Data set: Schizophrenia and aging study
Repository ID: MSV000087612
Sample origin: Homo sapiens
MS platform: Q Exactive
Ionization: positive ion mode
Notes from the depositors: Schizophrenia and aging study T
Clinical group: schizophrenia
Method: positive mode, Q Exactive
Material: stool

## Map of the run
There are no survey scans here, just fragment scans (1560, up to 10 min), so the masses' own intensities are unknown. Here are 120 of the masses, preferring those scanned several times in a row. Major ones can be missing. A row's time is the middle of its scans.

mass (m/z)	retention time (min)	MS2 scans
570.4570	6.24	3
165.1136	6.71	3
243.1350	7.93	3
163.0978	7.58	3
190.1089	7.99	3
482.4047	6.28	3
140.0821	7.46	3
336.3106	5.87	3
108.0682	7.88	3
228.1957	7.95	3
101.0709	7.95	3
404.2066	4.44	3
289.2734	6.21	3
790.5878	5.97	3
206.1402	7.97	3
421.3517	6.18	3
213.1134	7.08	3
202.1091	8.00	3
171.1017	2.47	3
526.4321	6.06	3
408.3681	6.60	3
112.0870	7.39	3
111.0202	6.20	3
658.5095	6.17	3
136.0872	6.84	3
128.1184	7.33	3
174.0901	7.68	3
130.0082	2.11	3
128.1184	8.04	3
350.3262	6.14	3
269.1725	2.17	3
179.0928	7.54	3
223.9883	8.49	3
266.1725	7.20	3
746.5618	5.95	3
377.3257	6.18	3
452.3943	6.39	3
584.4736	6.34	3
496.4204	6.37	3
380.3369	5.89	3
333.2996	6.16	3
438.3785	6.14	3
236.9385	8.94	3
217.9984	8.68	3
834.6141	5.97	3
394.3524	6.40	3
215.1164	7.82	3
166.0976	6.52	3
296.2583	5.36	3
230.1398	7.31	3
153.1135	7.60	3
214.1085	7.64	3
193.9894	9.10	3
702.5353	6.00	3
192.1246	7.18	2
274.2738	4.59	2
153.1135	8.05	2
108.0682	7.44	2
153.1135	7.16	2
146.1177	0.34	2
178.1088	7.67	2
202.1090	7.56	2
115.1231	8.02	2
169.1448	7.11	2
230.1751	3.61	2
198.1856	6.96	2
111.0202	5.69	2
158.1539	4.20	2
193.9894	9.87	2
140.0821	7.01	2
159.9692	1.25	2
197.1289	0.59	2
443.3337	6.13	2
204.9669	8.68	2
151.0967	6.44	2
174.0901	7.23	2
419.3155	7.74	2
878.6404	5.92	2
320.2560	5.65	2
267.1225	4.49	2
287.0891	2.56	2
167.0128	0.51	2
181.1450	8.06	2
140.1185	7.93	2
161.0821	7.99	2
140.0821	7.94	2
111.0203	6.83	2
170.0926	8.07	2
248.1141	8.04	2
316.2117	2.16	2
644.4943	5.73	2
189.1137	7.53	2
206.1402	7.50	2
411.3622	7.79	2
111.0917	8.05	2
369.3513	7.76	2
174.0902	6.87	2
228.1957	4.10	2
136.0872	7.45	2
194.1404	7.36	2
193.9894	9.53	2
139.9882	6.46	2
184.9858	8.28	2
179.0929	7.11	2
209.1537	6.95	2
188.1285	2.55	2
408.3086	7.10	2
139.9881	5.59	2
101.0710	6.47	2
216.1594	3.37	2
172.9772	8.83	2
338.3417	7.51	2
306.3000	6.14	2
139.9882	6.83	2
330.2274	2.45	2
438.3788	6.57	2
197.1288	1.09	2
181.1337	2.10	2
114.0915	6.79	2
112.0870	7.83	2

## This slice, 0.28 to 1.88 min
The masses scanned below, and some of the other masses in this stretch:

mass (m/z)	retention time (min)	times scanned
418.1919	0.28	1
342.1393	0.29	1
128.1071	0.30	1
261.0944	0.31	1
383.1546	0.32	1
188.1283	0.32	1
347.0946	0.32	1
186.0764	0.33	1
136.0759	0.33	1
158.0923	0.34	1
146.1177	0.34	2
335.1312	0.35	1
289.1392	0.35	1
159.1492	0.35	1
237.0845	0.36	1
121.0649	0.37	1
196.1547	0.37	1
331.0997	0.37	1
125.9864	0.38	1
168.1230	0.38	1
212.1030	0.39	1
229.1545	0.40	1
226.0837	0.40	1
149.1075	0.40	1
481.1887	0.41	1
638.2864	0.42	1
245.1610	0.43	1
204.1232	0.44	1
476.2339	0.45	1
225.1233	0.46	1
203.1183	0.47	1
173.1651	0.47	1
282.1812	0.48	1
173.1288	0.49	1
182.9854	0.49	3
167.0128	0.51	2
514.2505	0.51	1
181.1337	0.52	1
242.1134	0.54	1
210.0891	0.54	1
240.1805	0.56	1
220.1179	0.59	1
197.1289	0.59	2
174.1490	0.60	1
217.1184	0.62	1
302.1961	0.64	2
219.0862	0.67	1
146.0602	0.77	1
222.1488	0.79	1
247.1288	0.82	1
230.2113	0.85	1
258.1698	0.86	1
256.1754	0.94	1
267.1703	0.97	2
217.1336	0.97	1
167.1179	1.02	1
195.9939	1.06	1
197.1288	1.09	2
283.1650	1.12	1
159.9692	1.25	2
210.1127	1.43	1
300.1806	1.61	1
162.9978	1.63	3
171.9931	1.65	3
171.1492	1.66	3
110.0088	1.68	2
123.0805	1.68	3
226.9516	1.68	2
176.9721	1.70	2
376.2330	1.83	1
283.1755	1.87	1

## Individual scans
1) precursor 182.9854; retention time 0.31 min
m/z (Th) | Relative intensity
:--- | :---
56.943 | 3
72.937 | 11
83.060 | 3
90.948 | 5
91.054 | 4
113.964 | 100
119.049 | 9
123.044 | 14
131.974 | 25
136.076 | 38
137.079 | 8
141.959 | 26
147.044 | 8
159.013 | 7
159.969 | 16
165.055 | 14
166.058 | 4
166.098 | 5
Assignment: Likely iron adduct ion: FeC5H7N2O2+.

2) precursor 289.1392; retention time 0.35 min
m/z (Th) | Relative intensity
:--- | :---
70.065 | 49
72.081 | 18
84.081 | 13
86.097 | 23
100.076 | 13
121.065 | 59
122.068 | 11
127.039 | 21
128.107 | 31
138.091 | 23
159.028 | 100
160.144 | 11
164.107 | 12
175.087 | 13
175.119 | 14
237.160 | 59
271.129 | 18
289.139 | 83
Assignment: Neutral losses: H2O to 271.129. Low-mass fragments fit 138.091 C8H12NO+, 128.107 C7H14NO+, 127.039 C6H7O3+, 121.065 C8H9O+, 100.076 C5H10NO+, 86.097 C5H12N+, 84.081 C5H10N+, 72.081 C4H10N+, 70.065 C4H8N+.

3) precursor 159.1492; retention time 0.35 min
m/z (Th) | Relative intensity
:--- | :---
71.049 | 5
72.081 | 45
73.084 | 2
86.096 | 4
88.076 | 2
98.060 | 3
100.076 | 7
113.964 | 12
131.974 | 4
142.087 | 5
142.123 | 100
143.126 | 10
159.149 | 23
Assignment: C8H19N2O+; most likely C8H18N2O as [M+H]+. No structure assigned. Class: Carboximidic acids and derivatives.
Structure candidates for C8H18N2O [M+H]+, most likely first: CCC=C(O)NCCCCN (in silico): 0.12 | something else: 0.88
Annotated peaks: 71.049: C4H7O+ (C4H12N2 lost) | 72.081: C4H10N+ (C4H9NO lost) | 86.096: C5H12N+ (C3H7NO lost) | 100.076: C5H10NO+ (C3H9N lost) | 142.123: C8H16NO+ (NH3 lost) | 159.149: C8H19N2O+ precursor

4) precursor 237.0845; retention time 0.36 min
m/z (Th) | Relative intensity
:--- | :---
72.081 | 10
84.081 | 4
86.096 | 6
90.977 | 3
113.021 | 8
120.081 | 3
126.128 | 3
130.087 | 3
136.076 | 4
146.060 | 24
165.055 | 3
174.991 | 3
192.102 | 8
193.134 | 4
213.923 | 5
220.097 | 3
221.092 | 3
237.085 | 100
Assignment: C9H14N2NaO4+; most likely C9H14N2O4 as [M+Na]+. No structure assigned. Another ion of the same compound would help confirm this.
Annotated peaks: 72.081: C4H10N+ | 84.081: C5H10N+ | 86.096: C5H12N+ | 113.021: C3H6NaO3+ | 120.081: C8H10N+ | 130.087: C6H12NO2+ | 136.076: C8H10NO+ | 146.060: C9H8NO+ | 165.055: C9H9O3+ | 237.085: C9H14N2NaO4+ precursor

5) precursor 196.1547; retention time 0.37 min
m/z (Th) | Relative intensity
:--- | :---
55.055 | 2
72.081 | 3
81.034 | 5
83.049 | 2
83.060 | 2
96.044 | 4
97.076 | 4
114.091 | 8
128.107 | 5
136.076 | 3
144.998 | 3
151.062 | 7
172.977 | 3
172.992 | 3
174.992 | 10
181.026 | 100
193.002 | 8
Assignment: No annotation.

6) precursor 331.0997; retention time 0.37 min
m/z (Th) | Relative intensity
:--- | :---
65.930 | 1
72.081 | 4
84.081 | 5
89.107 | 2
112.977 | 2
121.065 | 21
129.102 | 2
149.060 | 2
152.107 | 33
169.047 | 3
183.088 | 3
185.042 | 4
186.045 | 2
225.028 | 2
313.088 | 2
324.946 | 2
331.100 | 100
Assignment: Neutral losses: C6H10O4 to 185.042. Candidate ion formulas, none certain: C10H15N6O7+, score 0.67. If right, neutral C10H14N6O7, [M+H]+. Under C10H15N6O7+: peaks explained: 313.088 C10H13N6O6+, 183.088 C7H11N4O2+, 129.102 C6H13N2O+, 84.081 C5H10N+, 72.081 C4H10N+.

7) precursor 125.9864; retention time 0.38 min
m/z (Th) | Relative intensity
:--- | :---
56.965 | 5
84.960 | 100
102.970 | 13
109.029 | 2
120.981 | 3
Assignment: Likely calcium adduct ion: CaC3H4NO2+.

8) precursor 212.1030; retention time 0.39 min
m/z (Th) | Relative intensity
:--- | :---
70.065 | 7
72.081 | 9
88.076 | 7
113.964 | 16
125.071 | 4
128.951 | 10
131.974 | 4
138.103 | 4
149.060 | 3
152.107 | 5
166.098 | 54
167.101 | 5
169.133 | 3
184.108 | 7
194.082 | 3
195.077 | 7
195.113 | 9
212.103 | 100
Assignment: C9H14N3O3+; most likely C9H13N3O3 as [M+H]+. No structure assigned.
Annotated peaks: 70.065: C4H8N+ | 72.081: C4H10N+ | 88.076: C4H10NO+ | 125.071: C6H9N2O+ (C3H5NO2 lost) | 138.103: C7H12N3+ (C2H2O3 lost) | 166.098: C8H12N3O+ (CH2O2 lost) | 184.108: C8H14N3O2+ (CO lost) | 195.077: C9H11N2O3+ (NH3 lost) | 212.103: C9H14N3O3+ precursor

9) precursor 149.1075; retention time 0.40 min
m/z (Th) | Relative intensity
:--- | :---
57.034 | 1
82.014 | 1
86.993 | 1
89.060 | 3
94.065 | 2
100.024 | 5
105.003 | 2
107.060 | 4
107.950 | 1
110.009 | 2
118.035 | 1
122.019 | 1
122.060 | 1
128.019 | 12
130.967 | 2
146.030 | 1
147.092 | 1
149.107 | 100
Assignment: Neutral losses: C3H6 to 107.060. Low-mass fragments fit 147.092 C9H11N2+, 107.060 C6H7N2+, 94.065 C6H8N+.

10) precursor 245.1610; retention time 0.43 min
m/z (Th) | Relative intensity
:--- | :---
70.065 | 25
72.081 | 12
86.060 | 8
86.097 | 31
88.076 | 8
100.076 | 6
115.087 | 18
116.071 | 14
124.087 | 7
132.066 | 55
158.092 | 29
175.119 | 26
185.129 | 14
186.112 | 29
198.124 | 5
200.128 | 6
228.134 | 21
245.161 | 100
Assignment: C10H21N4O3+; most likely C10H20N4O3 as [M+H]+. No structure assigned.
Annotated peaks: 70.065: C4H8N+ | 72.081: C4H10N+ | 86.060: C4H8NO+ | 86.097: C5H12N+ | 88.076: C4H10NO+ | 100.076: C5H10NO+ | 115.087: C5H11N2O+ | 116.071: C5H10NO2+ | 124.087: C6H10N3+ | 132.066: C5H10NO3+ | 158.092: C6H12N3O2+ (C4H9NO lost) | 175.119: C6H15N4O2+ (C4H6O lost) | 185.129: C9H17N2O2+ (CH4N2O lost) | 186.112: C9H16NO3+ (CH5N3 lost) | 198.124: C9H16N3O2+ (CH5NO lost) | 228.134: C10H18N3O3+ (NH3 lost) | 245.161: C10H21N4O3+ precursor

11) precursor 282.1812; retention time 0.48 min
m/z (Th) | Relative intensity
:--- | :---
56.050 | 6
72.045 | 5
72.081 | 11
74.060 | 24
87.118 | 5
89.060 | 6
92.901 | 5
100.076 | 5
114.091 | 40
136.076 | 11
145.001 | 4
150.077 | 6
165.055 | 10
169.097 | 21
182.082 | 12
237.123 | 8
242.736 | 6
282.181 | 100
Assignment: Ion formula probably C14H24N3O3+.
Annotated peaks: 56.050: C3H6N+ | 72.045: C3H6NO+ | 72.081: C4H10N+ | 74.060: C3H8NO+ | 100.076: C5H10NO+ | 114.091: C6H12NO+ | 136.076: C8H10NO+ | 165.055: C9H9O3+ | 169.097: C8H13N2O2+ | 182.082: C9H12NO3+ | 237.123: C12H17N2O3+ (C2H7N lost) | 282.181: C14H24N3O3+ precursor

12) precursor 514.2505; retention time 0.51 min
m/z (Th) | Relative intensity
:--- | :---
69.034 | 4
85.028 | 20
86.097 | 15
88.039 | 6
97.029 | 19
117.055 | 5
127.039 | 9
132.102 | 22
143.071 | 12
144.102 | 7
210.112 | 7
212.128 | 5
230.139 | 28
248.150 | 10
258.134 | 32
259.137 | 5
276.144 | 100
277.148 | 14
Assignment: Low-mass fragments fit 144.102 C7H14NO2+, 143.071 C7H11O3+, 132.102 C6H14NO2+, 127.039 C6H7O3+, 117.055 C5H9O3+, 97.029 C5H5O2+, 88.039 C3H6NO2+, 86.097 C5H12N+, 85.028 C4H5O2+. Candidate ion formulas, none certain: C21H40NO13+, score 0.32.

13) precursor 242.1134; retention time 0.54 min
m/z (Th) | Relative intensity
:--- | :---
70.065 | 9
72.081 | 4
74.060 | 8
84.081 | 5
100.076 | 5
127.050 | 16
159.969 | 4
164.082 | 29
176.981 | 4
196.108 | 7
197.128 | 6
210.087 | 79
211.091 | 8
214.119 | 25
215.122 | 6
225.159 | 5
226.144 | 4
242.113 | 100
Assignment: C10H16N3O4+; most likely C10H15N3O4 as [M+H]+. No structure assigned.
Structure candidates for C10H15N3O4 [M+H]+, most likely first: COCCC(=O)NC(Cc1cnc[nH]1)C(=O)O: 0.34 | 2-imino-3-methylene-5-(carboxy-threoninyl)pyrrolidine, C=C1CC(C(=O)NC(C(=O)O)C(C)O)NC1=N: 0.04 | something else: 0.62
Annotated peaks: 70.065: C4H8N+ | 72.081: C4H10N+ | 74.060: C3H8NO+ | 84.081: C5H10N+ | 100.076: C5H10NO+ | 127.050: C5H7N2O2+ | 164.082: C8H10N3O+ (C2H6O3 lost) | 196.108: C9H14N3O2+ (CH2O2 lost) | 210.087: C9H12N3O3+ (CH4O lost) | 214.119: C9H16N3O3+ (CO lost) | 242.113: C10H16N3O4+ precursor

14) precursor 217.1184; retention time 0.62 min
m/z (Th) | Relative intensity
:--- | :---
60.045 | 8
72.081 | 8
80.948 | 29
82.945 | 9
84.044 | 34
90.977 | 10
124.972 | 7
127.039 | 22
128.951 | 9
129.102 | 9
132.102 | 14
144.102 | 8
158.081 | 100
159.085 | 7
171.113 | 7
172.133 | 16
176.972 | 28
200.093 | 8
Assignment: Composition C9H17N2O4+; not identified further. Class: Carboxylic acids and derivatives.
Annotated peaks: 60.045: C2H6NO+ | 72.081: C4H10N+ | 84.044: C4H6NO+ | 127.039: C6H7O3+ (C3H10N2O lost) | 129.102: C6H13N2O+ (C3H4O3 lost) | 132.102: C6H14NO2+ (C3H3NO2 lost) | 144.102: C7H14NO2+ (C2H3NO2 lost) | 158.081: C7H12NO3+ (C2H5NO lost) | 171.113: C8H15N2O2+ (CH2O2 lost) | 200.093: C9H14NO4+ (NH3 lost)

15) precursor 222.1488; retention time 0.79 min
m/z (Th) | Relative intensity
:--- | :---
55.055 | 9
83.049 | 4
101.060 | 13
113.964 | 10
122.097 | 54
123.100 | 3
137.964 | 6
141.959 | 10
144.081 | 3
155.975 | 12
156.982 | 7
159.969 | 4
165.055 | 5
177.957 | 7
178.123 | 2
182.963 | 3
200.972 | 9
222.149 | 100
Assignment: Composition C13H20NO2+; not identified further.
Annotated peaks: 55.055: C4H7+ | 83.049: C5H7O+ | 101.060: C5H9O2+ | 122.097: C8H12N+ | 144.081: C10H10N+ | 178.123: C11H16NO+ (C2H4O lost) | 222.149: C13H20NO2+ precursor

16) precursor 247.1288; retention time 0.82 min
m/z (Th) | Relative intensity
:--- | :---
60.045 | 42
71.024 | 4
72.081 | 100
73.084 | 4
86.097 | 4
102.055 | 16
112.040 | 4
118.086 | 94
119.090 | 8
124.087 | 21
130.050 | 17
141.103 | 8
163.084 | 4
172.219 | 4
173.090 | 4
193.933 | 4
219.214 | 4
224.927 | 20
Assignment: C10H19N2O5+; most likely C10H18N2O5 as [M+H]+. No structure assigned. Class: Carboxylic acids and derivatives.
Structure candidates for C10H18N2O5 [M+H]+, most likely first: gamma-glutamylvaline, CC(C)C(NC(=O)CCC(N)C(=O)O)C(=O)O: 0.29 | 2-amino-5-[[(1S)-1-carboxybutyl]amino]-5-oxopentanoic acid, CCCC(NC(=O)CCC(N)C(=O)O)C(=O)O: 0.17 | something else: 0.54
Annotated peaks: 60.045: C2H6NO+ | 72.081: C4H10N+ | 86.097: C5H12N+ | 102.055: C4H8NO2+ | 112.040: C5H6NO2+ | 118.086: C5H12NO2+ | 130.050: C5H8NO3+ | 141.103: C7H13N2O+

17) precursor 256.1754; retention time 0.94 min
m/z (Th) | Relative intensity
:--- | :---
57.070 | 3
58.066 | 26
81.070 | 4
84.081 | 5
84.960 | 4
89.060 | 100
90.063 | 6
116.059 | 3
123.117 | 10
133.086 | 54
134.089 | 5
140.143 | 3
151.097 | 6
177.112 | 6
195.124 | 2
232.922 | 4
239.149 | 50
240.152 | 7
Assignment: Composition C10H26NO6+; not identified further. Class: Organooxygen compounds.
Annotated peaks: 81.070: C6H9+ | 89.060: C4H9O2+ | 123.117: C9H15+ | 133.086: C6H13O3+ | 151.097: C6H15O4+ | 177.112: C8H17O4+ | 239.149: C10H23O6+ (NH3 lost)

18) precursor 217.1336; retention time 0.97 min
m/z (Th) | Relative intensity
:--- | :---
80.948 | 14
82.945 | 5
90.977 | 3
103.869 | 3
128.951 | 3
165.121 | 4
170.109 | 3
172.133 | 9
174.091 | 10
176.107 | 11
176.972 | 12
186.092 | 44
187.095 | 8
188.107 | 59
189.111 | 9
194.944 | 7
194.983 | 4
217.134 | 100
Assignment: C13H17N2O+; most likely C13H16N2O as [M+H]+. No structure assigned.
Structure candidates for C13H16N2O [M+H]+, most likely first: CC1c2c(O)ccc3[nH]cc(c23)CCN1C: 0.33 | COc1ccc2[nH]cc3c2c1CN(C)CC3 (in silico): 0.04 | something else: 0.63
Annotated peaks: 174.091: C11H12NO+ (C2H5N lost) | 176.107: C11H14NO+ (C2H3N lost) | 186.092: C12H12NO+ (CH5N lost) | 188.107: C12H14NO+ (CH3N lost) | 217.134: C13H17N2O+ precursor

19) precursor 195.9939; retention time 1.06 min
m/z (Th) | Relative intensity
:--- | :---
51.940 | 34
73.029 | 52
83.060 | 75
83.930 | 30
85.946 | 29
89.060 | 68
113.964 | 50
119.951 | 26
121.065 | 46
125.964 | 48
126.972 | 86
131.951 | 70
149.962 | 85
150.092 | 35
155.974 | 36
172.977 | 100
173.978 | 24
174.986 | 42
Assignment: Likely inorganic or metal-containing ion.

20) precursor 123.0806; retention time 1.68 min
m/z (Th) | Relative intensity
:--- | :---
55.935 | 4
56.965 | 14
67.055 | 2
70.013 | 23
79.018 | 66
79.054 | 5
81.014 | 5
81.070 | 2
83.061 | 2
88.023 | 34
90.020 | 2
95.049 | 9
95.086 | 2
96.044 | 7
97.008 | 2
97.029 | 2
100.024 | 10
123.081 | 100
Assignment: C8H11O+; most likely C8H10O as [M+H]+. No structure assigned.

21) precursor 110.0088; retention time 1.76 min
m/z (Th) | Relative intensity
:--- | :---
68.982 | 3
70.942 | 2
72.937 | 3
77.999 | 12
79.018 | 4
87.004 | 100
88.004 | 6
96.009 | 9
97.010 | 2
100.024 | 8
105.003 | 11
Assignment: Likely magnesium adduct ion: MgC3H4NO2+.

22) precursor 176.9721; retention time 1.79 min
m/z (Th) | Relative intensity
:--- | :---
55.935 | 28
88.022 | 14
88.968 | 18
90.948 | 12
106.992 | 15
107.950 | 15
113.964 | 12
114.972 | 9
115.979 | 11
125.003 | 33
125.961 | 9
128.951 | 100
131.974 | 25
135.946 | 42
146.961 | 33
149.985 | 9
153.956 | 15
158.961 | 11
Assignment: Likely inorganic or metal-containing ion.

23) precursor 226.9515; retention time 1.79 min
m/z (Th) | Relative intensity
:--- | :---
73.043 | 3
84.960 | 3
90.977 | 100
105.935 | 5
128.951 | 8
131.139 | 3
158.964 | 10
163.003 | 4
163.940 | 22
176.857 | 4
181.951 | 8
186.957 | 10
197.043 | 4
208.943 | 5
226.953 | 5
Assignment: Likely salt cluster ion.

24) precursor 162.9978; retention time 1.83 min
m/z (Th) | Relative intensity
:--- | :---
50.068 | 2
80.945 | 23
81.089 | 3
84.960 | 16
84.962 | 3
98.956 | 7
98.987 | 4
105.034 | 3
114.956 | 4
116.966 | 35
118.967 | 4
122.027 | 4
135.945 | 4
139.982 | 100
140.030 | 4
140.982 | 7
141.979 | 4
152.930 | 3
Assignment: Likely inorganic or metal-containing ion.

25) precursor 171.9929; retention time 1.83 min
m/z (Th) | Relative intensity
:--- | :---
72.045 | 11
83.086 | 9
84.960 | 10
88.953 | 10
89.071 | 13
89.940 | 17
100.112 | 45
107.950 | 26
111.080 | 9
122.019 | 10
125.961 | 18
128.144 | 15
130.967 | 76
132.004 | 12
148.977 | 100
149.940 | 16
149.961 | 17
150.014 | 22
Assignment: Likely inorganic or metal-containing ion.

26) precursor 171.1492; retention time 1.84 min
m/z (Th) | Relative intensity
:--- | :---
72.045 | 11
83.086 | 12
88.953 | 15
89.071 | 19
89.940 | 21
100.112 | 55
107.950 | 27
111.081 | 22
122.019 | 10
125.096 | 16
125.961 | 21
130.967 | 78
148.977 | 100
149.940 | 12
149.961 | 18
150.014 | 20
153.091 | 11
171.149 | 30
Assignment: C9H19N2O+; most likely C9H18N2O as [M+H]+. No structure assigned. Much of the strong signal is not assigned to this ion.

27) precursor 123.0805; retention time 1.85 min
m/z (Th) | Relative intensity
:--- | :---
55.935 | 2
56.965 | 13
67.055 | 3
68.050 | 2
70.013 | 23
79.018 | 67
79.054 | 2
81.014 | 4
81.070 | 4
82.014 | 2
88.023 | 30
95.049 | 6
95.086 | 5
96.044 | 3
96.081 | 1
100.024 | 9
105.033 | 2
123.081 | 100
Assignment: C8H11O+; most likely C8H10O as [M+H]+. No structure assigned.

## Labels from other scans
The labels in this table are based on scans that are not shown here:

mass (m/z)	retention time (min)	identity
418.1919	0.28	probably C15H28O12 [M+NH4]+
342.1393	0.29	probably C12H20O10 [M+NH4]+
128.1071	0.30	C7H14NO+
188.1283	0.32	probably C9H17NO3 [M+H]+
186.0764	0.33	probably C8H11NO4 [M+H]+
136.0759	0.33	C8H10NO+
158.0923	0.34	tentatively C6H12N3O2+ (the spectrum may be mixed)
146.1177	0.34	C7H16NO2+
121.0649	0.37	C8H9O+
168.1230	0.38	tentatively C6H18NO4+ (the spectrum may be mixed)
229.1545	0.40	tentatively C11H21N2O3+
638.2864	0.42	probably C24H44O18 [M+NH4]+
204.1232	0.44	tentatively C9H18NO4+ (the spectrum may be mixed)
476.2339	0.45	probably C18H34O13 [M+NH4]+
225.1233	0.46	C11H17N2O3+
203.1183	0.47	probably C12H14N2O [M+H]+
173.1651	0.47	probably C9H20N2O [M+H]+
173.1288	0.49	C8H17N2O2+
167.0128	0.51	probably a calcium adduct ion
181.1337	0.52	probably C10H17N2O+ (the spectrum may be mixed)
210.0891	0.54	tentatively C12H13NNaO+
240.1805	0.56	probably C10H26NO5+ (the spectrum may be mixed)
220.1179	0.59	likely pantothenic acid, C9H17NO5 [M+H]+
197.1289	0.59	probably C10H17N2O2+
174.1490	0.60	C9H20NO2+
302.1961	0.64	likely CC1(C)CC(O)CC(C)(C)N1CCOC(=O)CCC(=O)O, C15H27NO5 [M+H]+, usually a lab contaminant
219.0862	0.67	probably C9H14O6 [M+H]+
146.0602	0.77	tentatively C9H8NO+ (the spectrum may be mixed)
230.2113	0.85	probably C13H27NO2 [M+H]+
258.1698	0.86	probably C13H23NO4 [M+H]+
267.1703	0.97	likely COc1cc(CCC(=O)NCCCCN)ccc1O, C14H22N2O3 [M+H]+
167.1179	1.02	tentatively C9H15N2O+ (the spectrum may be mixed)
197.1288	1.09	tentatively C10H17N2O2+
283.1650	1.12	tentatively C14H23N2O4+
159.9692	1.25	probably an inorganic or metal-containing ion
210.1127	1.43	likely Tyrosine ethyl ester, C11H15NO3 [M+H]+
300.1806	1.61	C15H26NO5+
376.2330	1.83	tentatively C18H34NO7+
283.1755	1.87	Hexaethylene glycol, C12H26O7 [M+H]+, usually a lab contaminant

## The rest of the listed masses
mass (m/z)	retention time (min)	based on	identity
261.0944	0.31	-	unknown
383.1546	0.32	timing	probably [M+H-H2O]+ of the molecule that gives 418.1919 (C15H28O12)
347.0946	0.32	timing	probably [M+Na]+ of the molecule that gives 342.1393 (C12H20O10)
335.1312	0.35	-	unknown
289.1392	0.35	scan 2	unknown
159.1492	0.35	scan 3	probably C8H18N2O [M+H]+
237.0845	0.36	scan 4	probably C9H14N2O4 [M+Na]+
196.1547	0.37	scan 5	unknown
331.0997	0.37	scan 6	unknown
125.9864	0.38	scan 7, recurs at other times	probably a calcium adduct ion (perhaps background, or a peak's tail)
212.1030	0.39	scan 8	probably C9H13N3O3 [M+H]+
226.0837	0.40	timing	probably [M+K]+ of the molecule that gives 188.1283 (C9H17NO3)
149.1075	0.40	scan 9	unknown
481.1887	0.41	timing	probably [M+Na]+ of the molecule that gives 476.2339 (C18H34O13)
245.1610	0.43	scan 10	probably C10H20N4O3 [M+H]+
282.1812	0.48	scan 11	tentatively C14H24N3O3+
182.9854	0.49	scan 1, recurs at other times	probably an iron adduct ion (perhaps background, or a peak's tail)
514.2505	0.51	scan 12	unknown
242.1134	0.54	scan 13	probably C10H15N3O4 [M+H]+
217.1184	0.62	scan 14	C9H17N2O4+
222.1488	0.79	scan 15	C13H20NO2+
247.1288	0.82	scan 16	probably C10H18N2O5 [M+H]+
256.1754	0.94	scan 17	C10H26NO6+
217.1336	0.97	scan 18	probably C13H16N2O [M+H]+
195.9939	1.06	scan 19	probably an inorganic or metal-containing ion
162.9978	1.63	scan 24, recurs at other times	probably an inorganic or metal-containing ion (perhaps background, or a peak's tail)
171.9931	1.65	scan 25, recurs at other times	probably an inorganic or metal-containing ion (perhaps background, or a peak's tail)
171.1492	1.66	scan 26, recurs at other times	probably C9H18N2O [M+H]+ (the spectrum may be mixed) (perhaps background, or a peak's tail)
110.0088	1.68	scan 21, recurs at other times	probably a magnesium adduct ion (perhaps background, or a peak's tail)
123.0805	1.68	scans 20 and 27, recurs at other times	probably C8H10O [M+H]+ (perhaps background, or a peak's tail)
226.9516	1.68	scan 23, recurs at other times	probably a salt cluster ion (perhaps background, or a peak's tail)
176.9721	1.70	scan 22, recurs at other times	probably an inorganic or metal-containing ion (perhaps background, or a peak's tail)

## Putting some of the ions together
- At 0.28 min, 2 masses probably come from one molecule, C15H28O12: 418.1919 [M+NH4]+ and 383.1546 [M+H-H2O]+.
- At 0.29 min, 2 masses probably come from one molecule, C12H20O10: 342.1393 [M+NH4]+ and 347.0946 [M+Na]+.
- At 0.32 min, 2 masses probably come from one molecule, C9H17NO3: 188.1283 [M+H]+ and 226.0837 [M+K]+.
- At 0.45 min, 2 masses probably come from one molecule, C18H34O13: 476.2339 [M+NH4]+ and 481.1887 [M+Na]+.